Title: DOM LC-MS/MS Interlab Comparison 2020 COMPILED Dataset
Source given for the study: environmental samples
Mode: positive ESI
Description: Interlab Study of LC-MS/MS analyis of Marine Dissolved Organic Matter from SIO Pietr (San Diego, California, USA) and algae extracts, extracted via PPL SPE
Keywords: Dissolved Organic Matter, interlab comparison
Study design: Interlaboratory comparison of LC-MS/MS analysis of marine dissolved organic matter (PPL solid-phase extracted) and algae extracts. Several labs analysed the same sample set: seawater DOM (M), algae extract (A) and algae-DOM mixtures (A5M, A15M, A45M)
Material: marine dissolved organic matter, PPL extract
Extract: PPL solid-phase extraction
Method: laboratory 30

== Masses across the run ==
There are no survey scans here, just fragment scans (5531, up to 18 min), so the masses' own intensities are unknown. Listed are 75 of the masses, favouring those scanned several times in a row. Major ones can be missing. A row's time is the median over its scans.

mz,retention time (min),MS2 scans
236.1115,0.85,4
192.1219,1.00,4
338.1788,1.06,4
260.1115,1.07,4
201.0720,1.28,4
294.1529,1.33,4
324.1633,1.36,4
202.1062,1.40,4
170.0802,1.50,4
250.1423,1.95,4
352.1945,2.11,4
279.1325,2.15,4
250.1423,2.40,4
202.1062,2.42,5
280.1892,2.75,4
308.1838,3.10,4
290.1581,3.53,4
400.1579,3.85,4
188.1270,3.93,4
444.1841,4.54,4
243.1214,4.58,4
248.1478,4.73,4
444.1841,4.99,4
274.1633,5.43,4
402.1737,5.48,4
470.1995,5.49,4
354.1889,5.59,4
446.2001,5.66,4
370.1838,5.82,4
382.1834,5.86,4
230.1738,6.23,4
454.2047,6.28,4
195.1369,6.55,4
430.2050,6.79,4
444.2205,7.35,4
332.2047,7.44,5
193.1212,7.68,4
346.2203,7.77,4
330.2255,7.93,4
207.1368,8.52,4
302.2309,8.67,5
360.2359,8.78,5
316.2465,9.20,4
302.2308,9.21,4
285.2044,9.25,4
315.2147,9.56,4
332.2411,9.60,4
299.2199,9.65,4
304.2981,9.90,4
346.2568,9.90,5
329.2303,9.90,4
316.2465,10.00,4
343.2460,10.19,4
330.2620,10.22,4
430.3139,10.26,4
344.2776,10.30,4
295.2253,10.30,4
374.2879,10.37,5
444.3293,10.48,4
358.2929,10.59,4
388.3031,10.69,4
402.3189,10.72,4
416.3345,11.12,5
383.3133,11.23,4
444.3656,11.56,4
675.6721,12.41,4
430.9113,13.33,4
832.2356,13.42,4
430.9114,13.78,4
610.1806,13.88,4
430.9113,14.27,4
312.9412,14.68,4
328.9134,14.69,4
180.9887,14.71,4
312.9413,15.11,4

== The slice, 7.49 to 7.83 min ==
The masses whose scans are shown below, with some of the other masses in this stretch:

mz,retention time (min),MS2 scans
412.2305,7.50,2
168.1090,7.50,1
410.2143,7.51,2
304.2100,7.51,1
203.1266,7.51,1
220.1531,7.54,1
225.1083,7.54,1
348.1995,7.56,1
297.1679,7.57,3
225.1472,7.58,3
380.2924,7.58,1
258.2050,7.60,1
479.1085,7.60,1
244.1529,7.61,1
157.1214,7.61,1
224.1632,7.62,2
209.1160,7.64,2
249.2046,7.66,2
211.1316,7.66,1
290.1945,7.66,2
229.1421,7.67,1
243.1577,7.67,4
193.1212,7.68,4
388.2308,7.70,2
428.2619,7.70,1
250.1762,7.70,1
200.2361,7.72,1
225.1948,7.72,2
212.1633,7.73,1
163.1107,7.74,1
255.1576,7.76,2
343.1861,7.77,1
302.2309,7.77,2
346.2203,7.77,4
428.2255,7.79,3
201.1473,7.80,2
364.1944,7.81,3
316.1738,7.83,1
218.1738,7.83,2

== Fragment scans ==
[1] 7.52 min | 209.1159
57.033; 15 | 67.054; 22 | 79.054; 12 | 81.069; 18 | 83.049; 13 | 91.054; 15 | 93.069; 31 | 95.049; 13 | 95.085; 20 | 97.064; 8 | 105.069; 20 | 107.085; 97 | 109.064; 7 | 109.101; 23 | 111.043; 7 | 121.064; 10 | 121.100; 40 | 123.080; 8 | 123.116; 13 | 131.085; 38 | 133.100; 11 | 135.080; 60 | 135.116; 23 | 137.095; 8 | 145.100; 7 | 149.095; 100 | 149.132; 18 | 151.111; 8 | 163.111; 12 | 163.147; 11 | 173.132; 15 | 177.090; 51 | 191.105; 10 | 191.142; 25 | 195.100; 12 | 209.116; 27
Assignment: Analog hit: Methyl jasmonate | CCC=CCC1C(=O)CCC1CC(=O)OC | [M+H]+ | delta -16.0313 | -CH4. (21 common, 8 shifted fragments) So [M+H]+ of C12H16O3. Treat the relationship as a lead only.
Annotated peaks:
57.033 = C3H5O+
67.054 = C5H7+
79.054 = C6H7+
81.069 = C6H9+
83.049 = C5H7O+
91.054 = C7H7+
93.069 = C7H9+
95.049 = C6H7O+
95.085 = C7H11+
97.064 = C6H9O+
105.069 = C8H9+
107.085 = C8H11+
109.064 = C7H9O+
109.101 = C8H13+
121.100 = C9H13+ (loss of C3H4O3)
123.080 = C8H11O+ (loss of C4H6O2)
123.116 = C9H15+ (loss of C3H2O3)
131.085 = C10H11+ (loss of C2H6O3)
133.100 = C10H13+ (loss of C2H4O3)
135.080 = C9H11O+ (loss of C3H6O2)
145.100 = C11H13+ (loss of CH2O2 + H2O)
149.095 = C10H13O+ (loss of C2H4O2)
151.111 = C10H15O+ (loss of C2H2O2)
177.090 = C11H13O2+ (loss of CH4O)
191.105 = C12H15O2+ (loss of H2O)
209.116 = C12H17O3+ (precursor)

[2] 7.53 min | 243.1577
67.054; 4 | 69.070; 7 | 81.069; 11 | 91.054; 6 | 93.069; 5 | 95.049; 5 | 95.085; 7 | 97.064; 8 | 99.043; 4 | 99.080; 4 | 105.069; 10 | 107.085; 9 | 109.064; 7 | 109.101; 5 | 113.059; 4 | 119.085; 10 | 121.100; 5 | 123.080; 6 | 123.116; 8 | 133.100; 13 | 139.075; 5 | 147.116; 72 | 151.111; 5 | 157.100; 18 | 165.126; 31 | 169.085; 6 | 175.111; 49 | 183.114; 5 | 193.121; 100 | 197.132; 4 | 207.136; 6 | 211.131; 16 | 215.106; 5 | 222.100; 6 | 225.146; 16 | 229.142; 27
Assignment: A weak lead: FA 12:2;O2 methyl ester, C13H22O4, [M+H]+. (p = 0.52).
Annotated peaks:
67.054 = C5H7+
69.070 = C5H9+
81.069 = C6H9+
91.054 = C7H7+
93.069 = C7H9+
95.049 = C6H7O+
95.085 = C7H11+
97.064 = C6H9O+
99.043 = C5H7O2+
99.080 = C6H11O+
105.069 = C8H9+
107.085 = C8H11+
109.064 = C7H9O+
109.101 = C8H13+
113.059 = C6H9O2+
119.085 = C9H11+
121.100 = C9H13+
123.080 = C8H11O+
123.116 = C9H15+
133.100 = C10H13+
139.075 = C8H11O2+
147.116 = C11H15+
151.111 = C10H15O+ (loss of C3H8O3)
157.100 = C12H13+
165.126 = C11H17O+ (loss of C2H6O3)
169.085 = C9H13O3+ (loss of C4H10O)
175.111 = C12H15O+
193.121 = C12H17O2+
207.136 = C13H19O2+ (loss of 2 H2O)
211.131 = C12H19O3+ (loss of CH4O)
225.146 = C13H21O3+ (loss of H2O)
229.142 = C12H21O4+ (loss of CH2)

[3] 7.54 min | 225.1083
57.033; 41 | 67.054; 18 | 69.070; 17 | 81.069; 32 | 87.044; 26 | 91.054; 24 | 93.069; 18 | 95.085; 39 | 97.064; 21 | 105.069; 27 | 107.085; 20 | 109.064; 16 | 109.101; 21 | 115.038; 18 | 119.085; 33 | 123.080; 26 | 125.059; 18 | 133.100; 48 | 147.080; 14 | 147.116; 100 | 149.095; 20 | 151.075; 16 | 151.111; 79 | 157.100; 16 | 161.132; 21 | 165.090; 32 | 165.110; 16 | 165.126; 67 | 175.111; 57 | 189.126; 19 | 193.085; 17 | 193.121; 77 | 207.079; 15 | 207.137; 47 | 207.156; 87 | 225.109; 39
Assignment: C10H18NaO4+; most likely C10H18O4 as [M+Na]+. No structure assigned. (p = 0.73).
Annotated peaks:
57.033 = C3H5O+
67.054 = C5H7+
69.070 = C5H9+
81.069 = C6H9+
87.044 = C4H7O2+
91.054 = C7H7+
93.069 = C7H9+
95.085 = C7H11+
97.064 = C6H9O+
105.069 = C8H9+
107.085 = C8H11+
109.064 = C7H9O+
109.101 = C8H13+
115.038 = C5H7O3+
119.085 = C9H11+
123.080 = C8H11O+
125.059 = C7H9O2+
133.100 = C10H13+
147.080 = C10H11O+
149.095 = C10H13O+
151.075 = C9H11O2+
151.111 = C10H15O+
165.090 = C10H13O2+
225.109 = C10H18NaO4+ (precursor)

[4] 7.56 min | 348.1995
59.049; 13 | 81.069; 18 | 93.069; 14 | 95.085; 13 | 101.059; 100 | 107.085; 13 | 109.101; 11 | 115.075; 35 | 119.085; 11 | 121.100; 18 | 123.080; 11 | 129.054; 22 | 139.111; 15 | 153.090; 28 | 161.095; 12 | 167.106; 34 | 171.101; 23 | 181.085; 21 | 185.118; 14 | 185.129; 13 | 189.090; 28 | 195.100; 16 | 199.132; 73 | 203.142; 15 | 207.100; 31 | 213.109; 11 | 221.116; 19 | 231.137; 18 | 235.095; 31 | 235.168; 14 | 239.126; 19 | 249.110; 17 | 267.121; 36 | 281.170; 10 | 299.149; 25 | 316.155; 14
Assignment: C16H30NO7+; most likely C16H26O7 as [M+NH4]+. No structure assigned. (p = 0.99).
Annotated peaks:
59.049 = C3H7O+
81.069 = C6H9+
93.069 = C7H9+
95.085 = C7H11+
101.059 = C5H9O2+
107.085 = C8H11+
109.101 = C8H13+
115.075 = C6H11O2+
119.085 = C9H11+
121.100 = C9H13+
123.080 = C8H11O+
129.054 = C6H9O3+
139.111 = C9H15O+
153.090 = C9H13O2+
161.095 = C11H13O+
167.106 = C10H15O2+
171.101 = C9H15O3+
181.085 = C10H13O3+
189.090 = C12H13O2+
199.132 = C11H19O3+
203.142 = C14H19O+
221.116 = C13H17O3+
231.137 = C15H19O2+
235.095 = C13H15O4+
235.168 = C15H23O2+
239.126 = C13H19O4+
249.110 = C14H17O4+
267.121 = C14H19O5+

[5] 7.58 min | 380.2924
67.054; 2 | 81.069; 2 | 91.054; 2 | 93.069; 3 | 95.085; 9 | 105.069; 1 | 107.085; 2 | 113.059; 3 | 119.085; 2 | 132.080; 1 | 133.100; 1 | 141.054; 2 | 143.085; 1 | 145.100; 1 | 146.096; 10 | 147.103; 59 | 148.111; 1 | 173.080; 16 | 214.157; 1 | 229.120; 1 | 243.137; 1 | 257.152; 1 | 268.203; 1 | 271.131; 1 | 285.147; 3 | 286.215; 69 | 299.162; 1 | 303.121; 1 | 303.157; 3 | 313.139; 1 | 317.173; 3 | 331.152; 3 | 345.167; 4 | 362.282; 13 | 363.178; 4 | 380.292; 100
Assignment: Tentative composition C26H38NO+. (p = 0.58).
Annotated peaks:
93.069 = C7H9+
95.085 = C7H11+
146.096 = C10H12N+
147.103 = C10H13N+•
286.215 = C19H28NO+ (loss of C7H10)
362.282 = C26H36N+ (loss of H2O)
380.292 = C26H38NO+ (precursor)

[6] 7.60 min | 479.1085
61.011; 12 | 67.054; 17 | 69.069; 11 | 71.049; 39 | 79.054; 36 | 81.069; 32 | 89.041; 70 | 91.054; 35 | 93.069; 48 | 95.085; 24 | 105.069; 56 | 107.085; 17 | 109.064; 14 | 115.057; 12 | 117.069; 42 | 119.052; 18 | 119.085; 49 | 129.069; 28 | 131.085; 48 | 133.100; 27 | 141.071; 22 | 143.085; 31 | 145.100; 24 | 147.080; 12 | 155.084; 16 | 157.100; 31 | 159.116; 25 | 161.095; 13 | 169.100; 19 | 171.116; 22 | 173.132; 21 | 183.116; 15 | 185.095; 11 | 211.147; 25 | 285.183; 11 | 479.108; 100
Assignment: Candidate ion formulas, none certain: C21H23N2O9S+, score 0.12. Fragments with one fitting formula: 173.132 C13H17+, 171.116 C13H15+, 169.100 C13H13+, 159.116 C12H15+, 157.100 C12H13+, 155.084 C12H11+, 145.100 C11H13+, 143.085 C11H11+, 133.100 C10H13+, 131.085 C10H11+, 129.069 C10H9+, 119.085 C9H11+, 117.069 C9H9+, 109.064 C7H9O+, 107.085 C8H11+, 105.069 C8H9+, 95.085 C7H11+, 93.069 C7H9+, 91.054 C7H7+, 81.069 C6H9+, 79.054 C6H7+, 71.049 C4H7O+, 69.069 C5H9+, 67.054 C5H7+. Possible markers: 91.054 (benzyl or tropylium).

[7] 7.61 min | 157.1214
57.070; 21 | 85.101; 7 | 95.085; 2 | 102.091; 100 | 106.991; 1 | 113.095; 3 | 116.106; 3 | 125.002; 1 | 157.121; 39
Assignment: Tentative composition C9H17O2+. Some main peaks are unassigned, so the spectrum may be mixed.

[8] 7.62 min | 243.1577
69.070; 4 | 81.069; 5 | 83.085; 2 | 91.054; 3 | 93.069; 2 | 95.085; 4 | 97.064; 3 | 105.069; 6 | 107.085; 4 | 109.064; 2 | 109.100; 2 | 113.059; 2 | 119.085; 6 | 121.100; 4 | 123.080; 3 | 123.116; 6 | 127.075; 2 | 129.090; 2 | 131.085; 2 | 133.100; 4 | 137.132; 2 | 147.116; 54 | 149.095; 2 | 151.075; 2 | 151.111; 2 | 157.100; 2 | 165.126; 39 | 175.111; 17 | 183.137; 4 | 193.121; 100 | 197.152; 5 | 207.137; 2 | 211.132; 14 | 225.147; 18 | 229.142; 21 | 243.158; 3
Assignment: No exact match. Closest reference: Methyl jasmonate, CCC=CCC1C(=O)CCC1CC(=O)OC ([M+H]+ 225.1485), shifted by +18.0106 (+H2O). 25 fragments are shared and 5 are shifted. Ion formula C13H23O4+. Treat the relationship as a lead only.
Annotated peaks:
69.070 = C5H9+
81.069 = C6H9+
83.085 = C6H11+
91.054 = C7H7+
93.069 = C7H9+
95.085 = C7H11+
97.064 = C6H9O+
105.069 = C8H9+
107.085 = C8H11+
109.064 = C7H9O+
109.100 = C8H13+
113.059 = C6H9O2+
119.085 = C9H11+
121.100 = C9H13+
123.080 = C8H11O+
123.116 = C9H15+
127.075 = C7H11O2+
129.090 = C7H13O2+
131.085 = C10H11+
133.100 = C10H13+
147.116 = C11H15+
149.095 = C10H13O+
151.111 = C10H15O+ (loss of C3H8O3)
165.126 = C11H17O+ (loss of C2H6O3)
175.111 = C12H15O+
183.137 = C11H19O2+ (loss of C2H4O2)
193.121 = C12H17O2+
207.137 = C13H19O2+ (loss of 2 H2O)
211.132 = C12H19O3+ (loss of CH4O)
225.147 = C13H21O3+ (loss of H2O)
243.158 = C13H23O4+ (precursor)

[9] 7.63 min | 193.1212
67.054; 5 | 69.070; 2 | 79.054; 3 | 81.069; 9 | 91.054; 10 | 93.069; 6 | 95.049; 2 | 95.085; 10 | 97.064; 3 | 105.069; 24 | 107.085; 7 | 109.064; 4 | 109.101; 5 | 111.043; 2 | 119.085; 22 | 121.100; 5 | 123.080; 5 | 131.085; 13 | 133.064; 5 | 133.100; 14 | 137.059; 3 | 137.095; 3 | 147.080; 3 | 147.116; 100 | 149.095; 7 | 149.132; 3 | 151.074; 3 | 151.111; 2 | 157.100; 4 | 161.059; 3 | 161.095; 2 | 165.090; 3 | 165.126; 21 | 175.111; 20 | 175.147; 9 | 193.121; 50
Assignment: The ion is C12H17O2+. (p = 1.00).
Annotated peaks:
67.054 = C5H7+
81.069 = C6H9+
91.054 = C7H7+
93.069 = C7H9+
95.085 = C7H11+ (loss of C5H6O2)
105.069 = C8H9+ (loss of C4H8O2)
107.085 = C8H11+ (loss of C4H6O2)
109.101 = C8H13+ (loss of C4H4O2)
119.085 = C9H11+ (loss of C3H6O2)
121.100 = C9H13+ (loss of C3H4O2)
123.080 = C8H11O+ (loss of C4H6O)
131.085 = C10H11+ (loss of C2H6O2)
133.064 = C9H9O+ (loss of C3H8O)
133.100 = C10H13+ (loss of C2H4O2)
147.116 = C11H15+ (loss of CH2O2)
149.095 = C10H13O+ (loss of C2H4O)
165.126 = C11H17O+ (loss of CO)
175.111 = C12H15O+ (loss of H2O)
193.121 = C12H17O2+ (precursor)

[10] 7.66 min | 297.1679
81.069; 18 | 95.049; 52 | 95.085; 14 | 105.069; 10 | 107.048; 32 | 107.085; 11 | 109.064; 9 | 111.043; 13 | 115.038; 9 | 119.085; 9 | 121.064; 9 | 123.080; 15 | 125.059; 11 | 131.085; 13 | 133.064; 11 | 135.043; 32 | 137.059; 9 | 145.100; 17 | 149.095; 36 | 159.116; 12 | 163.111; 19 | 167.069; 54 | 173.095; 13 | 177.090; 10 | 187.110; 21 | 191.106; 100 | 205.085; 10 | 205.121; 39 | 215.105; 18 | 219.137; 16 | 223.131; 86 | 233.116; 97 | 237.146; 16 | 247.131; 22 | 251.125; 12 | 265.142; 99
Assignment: The ion is C16H25O5+. (p = 1.00).
Annotated peaks:
81.069 = C6H9+
95.049 = C6H7O+
95.085 = C7H11+
105.069 = C8H9+
107.048 = C7H7O+
107.085 = C8H11+
109.064 = C7H9O+
111.043 = C6H7O2+
115.038 = C5H7O3+
119.085 = C9H11+
121.064 = C8H9O+
123.080 = C8H11O+
125.059 = C7H9O2+
131.085 = C10H11+
133.064 = C9H9O+
135.043 = C8H7O2+
137.059 = C8H9O2+
145.100 = C11H13+
149.095 = C10H13O+
159.116 = C12H15+
163.111 = C11H15O+
167.069 = C9H11O3+
177.090 = C11H13O2+
187.110 = C13H15O+
191.106 = C12H15O2+
205.121 = C13H17O2+ (loss of C3H8O3)
215.105 = C14H15O2+
219.137 = C14H19O2+ (loss of C2H6O3)
223.131 = C13H19O3+ (loss of C3H6O2)
233.116 = C14H17O3+
237.146 = C14H21O3+ (loss of C2H4O2)
247.131 = C15H19O3+
265.142 = C15H21O4+ (loss of CH4O)

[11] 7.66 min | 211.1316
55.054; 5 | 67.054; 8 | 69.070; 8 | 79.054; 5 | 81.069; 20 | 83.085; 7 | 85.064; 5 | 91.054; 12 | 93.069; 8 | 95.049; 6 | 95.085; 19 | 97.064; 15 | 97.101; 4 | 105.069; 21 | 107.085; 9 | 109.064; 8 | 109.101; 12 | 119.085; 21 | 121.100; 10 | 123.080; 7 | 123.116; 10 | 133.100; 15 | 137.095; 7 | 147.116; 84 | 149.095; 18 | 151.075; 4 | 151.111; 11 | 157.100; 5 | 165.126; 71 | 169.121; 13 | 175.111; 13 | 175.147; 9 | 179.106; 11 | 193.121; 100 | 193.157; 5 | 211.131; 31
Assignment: The ion is C12H19O3+. (p = 1.00).
Annotated peaks:
55.054 = C4H7+
67.054 = C5H7+
69.070 = C5H9+
79.054 = C6H7+
81.069 = C6H9+
83.085 = C6H11+
85.064 = C5H9O+
91.054 = C7H7+
93.069 = C7H9+
95.049 = C6H7O+
95.085 = C7H11+
97.064 = C6H9O+
97.101 = C7H13+
105.069 = C8H9+
107.085 = C8H11+
109.064 = C7H9O+
109.101 = C8H13+
119.085 = C9H11+ (loss of C3H8O3)
121.100 = C9H13+ (loss of C3H6O3)
123.080 = C8H11O+ (loss of C4H8O2)
123.116 = C9H15+ (loss of C3H4O3)
133.100 = C10H13+ (loss of C2H6O3)
137.095 = C9H13O+ (loss of C3H6O2)
147.116 = C11H15+ (loss of CH2O2 + H2O)
149.095 = C10H13O+ (loss of C2H6O2)
151.075 = C9H11O2+ (loss of C3H8O)
151.111 = C10H15O+ (loss of C2H4O2)
157.100 = C12H13+ (loss of 3 H2O)
165.126 = C11H17O+ (loss of CH2O2)
169.121 = C10H17O2+ (loss of C2H2O)
175.111 = C12H15O+ (loss of 2 H2O)
179.106 = C11H15O2+ (loss of CH4O)
193.121 = C12H17O2+ (loss of H2O)
211.131 = C12H19O3+ (precursor)

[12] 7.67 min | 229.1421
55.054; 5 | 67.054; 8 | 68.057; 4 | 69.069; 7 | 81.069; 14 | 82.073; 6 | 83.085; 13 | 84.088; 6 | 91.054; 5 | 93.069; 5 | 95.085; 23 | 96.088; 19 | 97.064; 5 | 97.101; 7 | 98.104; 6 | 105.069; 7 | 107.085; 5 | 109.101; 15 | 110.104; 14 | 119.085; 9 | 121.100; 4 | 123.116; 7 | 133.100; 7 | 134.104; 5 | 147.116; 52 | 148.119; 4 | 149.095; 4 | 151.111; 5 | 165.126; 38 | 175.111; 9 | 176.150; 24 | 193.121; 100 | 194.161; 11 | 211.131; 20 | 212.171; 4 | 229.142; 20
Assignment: The ion is C12H21O4+. (p = 1.00).
Annotated peaks:
55.054 = C4H7+
67.054 = C5H7+
69.069 = C5H9+
81.069 = C6H9+
83.085 = C6H11+
91.054 = C7H7+
93.069 = C7H9+
95.085 = C7H11+
97.064 = C6H9O+
97.101 = C7H13+
105.069 = C8H9+
107.085 = C8H11+
109.101 = C8H13+
119.085 = C9H11+
121.100 = C9H13+
123.116 = C9H15+
133.100 = C10H13+
147.116 = C11H15+
151.111 = C10H15O+ (loss of C2H6O3)
165.126 = C11H17O+ (loss of CH2O2 + H2O)
175.111 = C12H15O+ (loss of 3 H2O)
193.121 = C12H17O2+ (loss of 2 H2O)
211.131 = C12H19O3+ (loss of H2O)
229.142 = C12H21O4+ (precursor)

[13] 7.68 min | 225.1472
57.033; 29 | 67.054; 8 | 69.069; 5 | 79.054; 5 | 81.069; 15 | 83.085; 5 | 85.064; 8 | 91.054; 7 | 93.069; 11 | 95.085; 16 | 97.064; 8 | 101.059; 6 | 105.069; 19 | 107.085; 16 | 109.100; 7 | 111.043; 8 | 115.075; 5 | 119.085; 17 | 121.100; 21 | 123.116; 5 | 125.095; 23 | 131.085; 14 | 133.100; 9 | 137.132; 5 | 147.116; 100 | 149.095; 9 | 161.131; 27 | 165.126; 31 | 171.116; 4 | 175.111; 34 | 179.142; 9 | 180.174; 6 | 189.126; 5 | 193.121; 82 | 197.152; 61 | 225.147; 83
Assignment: The ion is C13H21O3+. (p = 1.00).
Annotated peaks:
57.033 = C3H5O+
67.054 = C5H7+
69.069 = C5H9+
79.054 = C6H7+
81.069 = C6H9+
83.085 = C6H11+
85.064 = C5H9O+
91.054 = C7H7+
93.069 = C7H9+
95.085 = C7H11+
97.064 = C6H9O+
101.059 = C5H9O2+
105.069 = C8H9+
107.085 = C8H11+
109.100 = C8H13+
111.043 = C6H7O2+
115.075 = C6H11O2+
119.085 = C9H11+
121.100 = C9H13+
123.116 = C9H15+
125.095 = C8H13O+
131.085 = C10H11+
133.100 = C10H13+ (loss of C3H8O3)
137.132 = C10H17+ (loss of C3H4O3)
147.116 = C11H15+ (loss of C2H6O3)
149.095 = C10H13O+ (loss of C3H8O2)
161.131 = C12H17+ (loss of CH2O2 + H2O)
165.126 = C11H17O+ (loss of C2H4O2)
171.116 = C13H15+ (loss of 3 H2O)
175.111 = C12H15O+
179.142 = C12H19O+ (loss of CH2O2)
189.126 = C13H17O+ (loss of 2 H2O)
193.121 = C12H17O2+ (loss of CH4O)
197.152 = C12H21O2+ (loss of CO)
225.147 = C13H21O3+ (precursor)

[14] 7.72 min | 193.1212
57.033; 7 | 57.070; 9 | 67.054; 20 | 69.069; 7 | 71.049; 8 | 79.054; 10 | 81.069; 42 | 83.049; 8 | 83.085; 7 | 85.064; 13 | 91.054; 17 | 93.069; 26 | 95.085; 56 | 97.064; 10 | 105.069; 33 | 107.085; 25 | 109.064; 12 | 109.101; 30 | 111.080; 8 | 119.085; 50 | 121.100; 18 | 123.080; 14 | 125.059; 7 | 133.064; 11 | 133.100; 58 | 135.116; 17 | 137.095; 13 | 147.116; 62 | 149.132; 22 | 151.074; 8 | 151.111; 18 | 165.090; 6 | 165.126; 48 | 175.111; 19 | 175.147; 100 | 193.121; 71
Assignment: The ion is C12H17O2+. (p = 1.00).
Annotated peaks:
57.033 = C3H5O+
57.070 = C4H9+
67.054 = C5H7+
69.069 = C5H9+
71.049 = C4H7O+
79.054 = C6H7+
81.069 = C6H9+
83.049 = C5H7O+
83.085 = C6H11+
85.064 = C5H9O+
91.054 = C7H7+
93.069 = C7H9+
95.085 = C7H11+ (loss of C5H6O2)
97.064 = C6H9O+ (loss of C6H8O)
105.069 = C8H9+ (loss of C4H8O2)
107.085 = C8H11+ (loss of C4H6O2)
109.064 = C7H9O+ (loss of C5H8O)
109.101 = C8H13+ (loss of C4H4O2)
111.080 = C7H11O+ (loss of C5H6O)
119.085 = C9H11+ (loss of C3H6O2)
121.100 = C9H13+ (loss of C3H4O2)
123.080 = C8H11O+ (loss of C4H6O)
125.059 = C7H9O2+ (loss of C5H8)
133.064 = C9H9O+ (loss of C3H8O)
133.100 = C10H13+ (loss of C2H4O2)
135.116 = C10H15+ (loss of C2H2O2)
137.095 = C9H13O+ (loss of C3H4O)
147.116 = C11H15+ (loss of CH2O2)
149.132 = C11H17+ (loss of CO2)
151.074 = C9H11O2+ (loss of C3H6)
151.111 = C10H15O+ (loss of C2H2O)
165.090 = C10H13O2+ (loss of C2H4)
165.126 = C11H17O+ (loss of CO)
175.111 = C12H15O+ (loss of H2O)
193.121 = C12H17O2+ (precursor)

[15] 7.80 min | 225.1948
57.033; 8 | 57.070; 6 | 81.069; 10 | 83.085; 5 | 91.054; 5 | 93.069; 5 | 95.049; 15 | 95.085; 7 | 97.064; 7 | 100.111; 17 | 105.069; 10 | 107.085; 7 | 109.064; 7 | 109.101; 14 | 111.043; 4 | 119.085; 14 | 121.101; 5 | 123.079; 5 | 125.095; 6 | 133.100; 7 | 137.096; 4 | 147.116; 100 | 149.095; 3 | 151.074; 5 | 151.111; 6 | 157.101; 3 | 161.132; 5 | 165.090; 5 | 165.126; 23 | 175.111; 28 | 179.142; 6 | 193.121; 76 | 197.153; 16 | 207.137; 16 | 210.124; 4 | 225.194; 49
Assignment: Tentatively Dicyclohexylurea, O=C(NC1CCCCC1)NC1CCCCC1 or a related isomer (C13H24N2O, [M+H]+). This scan alone may not settle the call. (p = 0.69).
Annotated peaks:
57.033 = C3H5O+
57.070 = C4H9+
81.069 = C6H9+
83.085 = C6H11+
91.054 = C7H7+
93.069 = C7H9+
95.049 = C6H7O+
95.085 = C7H11+
97.064 = C6H9O+
100.111 = C6H14N+
105.069 = C8H9+
107.085 = C8H11+
109.064 = C7H9O+
109.101 = C8H13+
119.085 = C9H11+
121.101 = C9H13+
123.079 = C8H11O+
125.095 = C8H13O+
133.100 = C10H13+
137.096 = C9H13O+ (loss of C4H12N2)
147.116 = C11H15+
151.111 = C10H15O+ (loss of C3H10N2)
161.132 = C12H17+
165.126 = C11H17O+ (loss of C2H8N2)
179.142 = C12H19O+ (loss of CH6N2)
225.194 = C13H25N2O+ (precursor)
Possible structures for C13H24N2O [M+H]+ (probability):
Dicyclohexylurea, O=C(NC1CCCCC1)NC1CCCCC1 (45%)
none of these (55%)

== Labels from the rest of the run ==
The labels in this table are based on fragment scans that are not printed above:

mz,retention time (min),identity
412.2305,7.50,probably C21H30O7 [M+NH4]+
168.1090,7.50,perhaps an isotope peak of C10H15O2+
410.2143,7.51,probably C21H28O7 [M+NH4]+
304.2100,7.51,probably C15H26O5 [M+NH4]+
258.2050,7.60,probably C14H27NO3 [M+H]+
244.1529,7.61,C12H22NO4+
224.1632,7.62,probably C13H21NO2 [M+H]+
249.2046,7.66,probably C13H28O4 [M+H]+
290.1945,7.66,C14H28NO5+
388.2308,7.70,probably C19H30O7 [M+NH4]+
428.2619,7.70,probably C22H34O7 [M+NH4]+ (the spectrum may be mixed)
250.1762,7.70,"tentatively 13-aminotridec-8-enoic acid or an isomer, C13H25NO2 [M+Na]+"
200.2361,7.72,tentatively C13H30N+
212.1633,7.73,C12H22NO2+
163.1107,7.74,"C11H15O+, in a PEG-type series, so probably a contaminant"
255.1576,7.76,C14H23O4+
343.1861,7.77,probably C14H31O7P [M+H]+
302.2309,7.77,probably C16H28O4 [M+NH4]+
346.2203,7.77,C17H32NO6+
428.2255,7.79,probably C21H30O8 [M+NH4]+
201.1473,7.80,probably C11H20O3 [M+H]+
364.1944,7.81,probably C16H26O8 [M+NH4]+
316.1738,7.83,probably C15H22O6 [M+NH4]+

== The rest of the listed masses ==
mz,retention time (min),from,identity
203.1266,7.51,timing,probably [M+H]+ of the molecule that gives 225.1083 (C10H18O4)
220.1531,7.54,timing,probably [M+NH4]+ of the molecule that gives 225.1083 (C10H18O4)
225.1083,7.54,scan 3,probably C10H18O4 [M+Na]+
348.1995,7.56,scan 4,probably C16H26O7 [M+NH4]+
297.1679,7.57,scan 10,C16H25O5+
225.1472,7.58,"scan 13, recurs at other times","C13H21O3+ (perhaps background, or a peak's tail)"
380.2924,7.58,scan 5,tentatively C26H38NO+
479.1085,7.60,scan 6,unlabelled
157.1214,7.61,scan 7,tentatively C9H17O2+ (the spectrum may be mixed)
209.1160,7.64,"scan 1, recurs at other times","probably C12H16O3 [M+H]+ (perhaps background, or a peak's tail)"
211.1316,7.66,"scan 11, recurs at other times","C12H19O3+ (perhaps background, or a peak's tail)"
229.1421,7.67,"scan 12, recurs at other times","C12H21O4+ (perhaps background, or a peak's tail)"
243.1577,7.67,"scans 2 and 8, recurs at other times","tentatively FA 12:2;O2 methyl ester, C13H22O4 [M+H]+ (perhaps background, or a peak's tail)"
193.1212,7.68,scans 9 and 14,C12H17O2+
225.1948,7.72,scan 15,"tentatively Dicyclohexylurea or an isomer, C13H24N2O [M+H]+, usually a lab contaminant"
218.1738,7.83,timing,probably [M+NH4]+ of the molecule that gives 201.1473 (C11H20O3)

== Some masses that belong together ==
- At 7.54 min, 3 masses probably come from one molecule, C10H18O4: 225.1083 [M+Na]+, 203.1266 [M+H]+ and 220.1531 [M+NH4]+.
- At 7.80 min, 2 masses probably come from one molecule, C11H20O3: 201.1473 [M+H]+ and 218.1738 [M+NH4]+.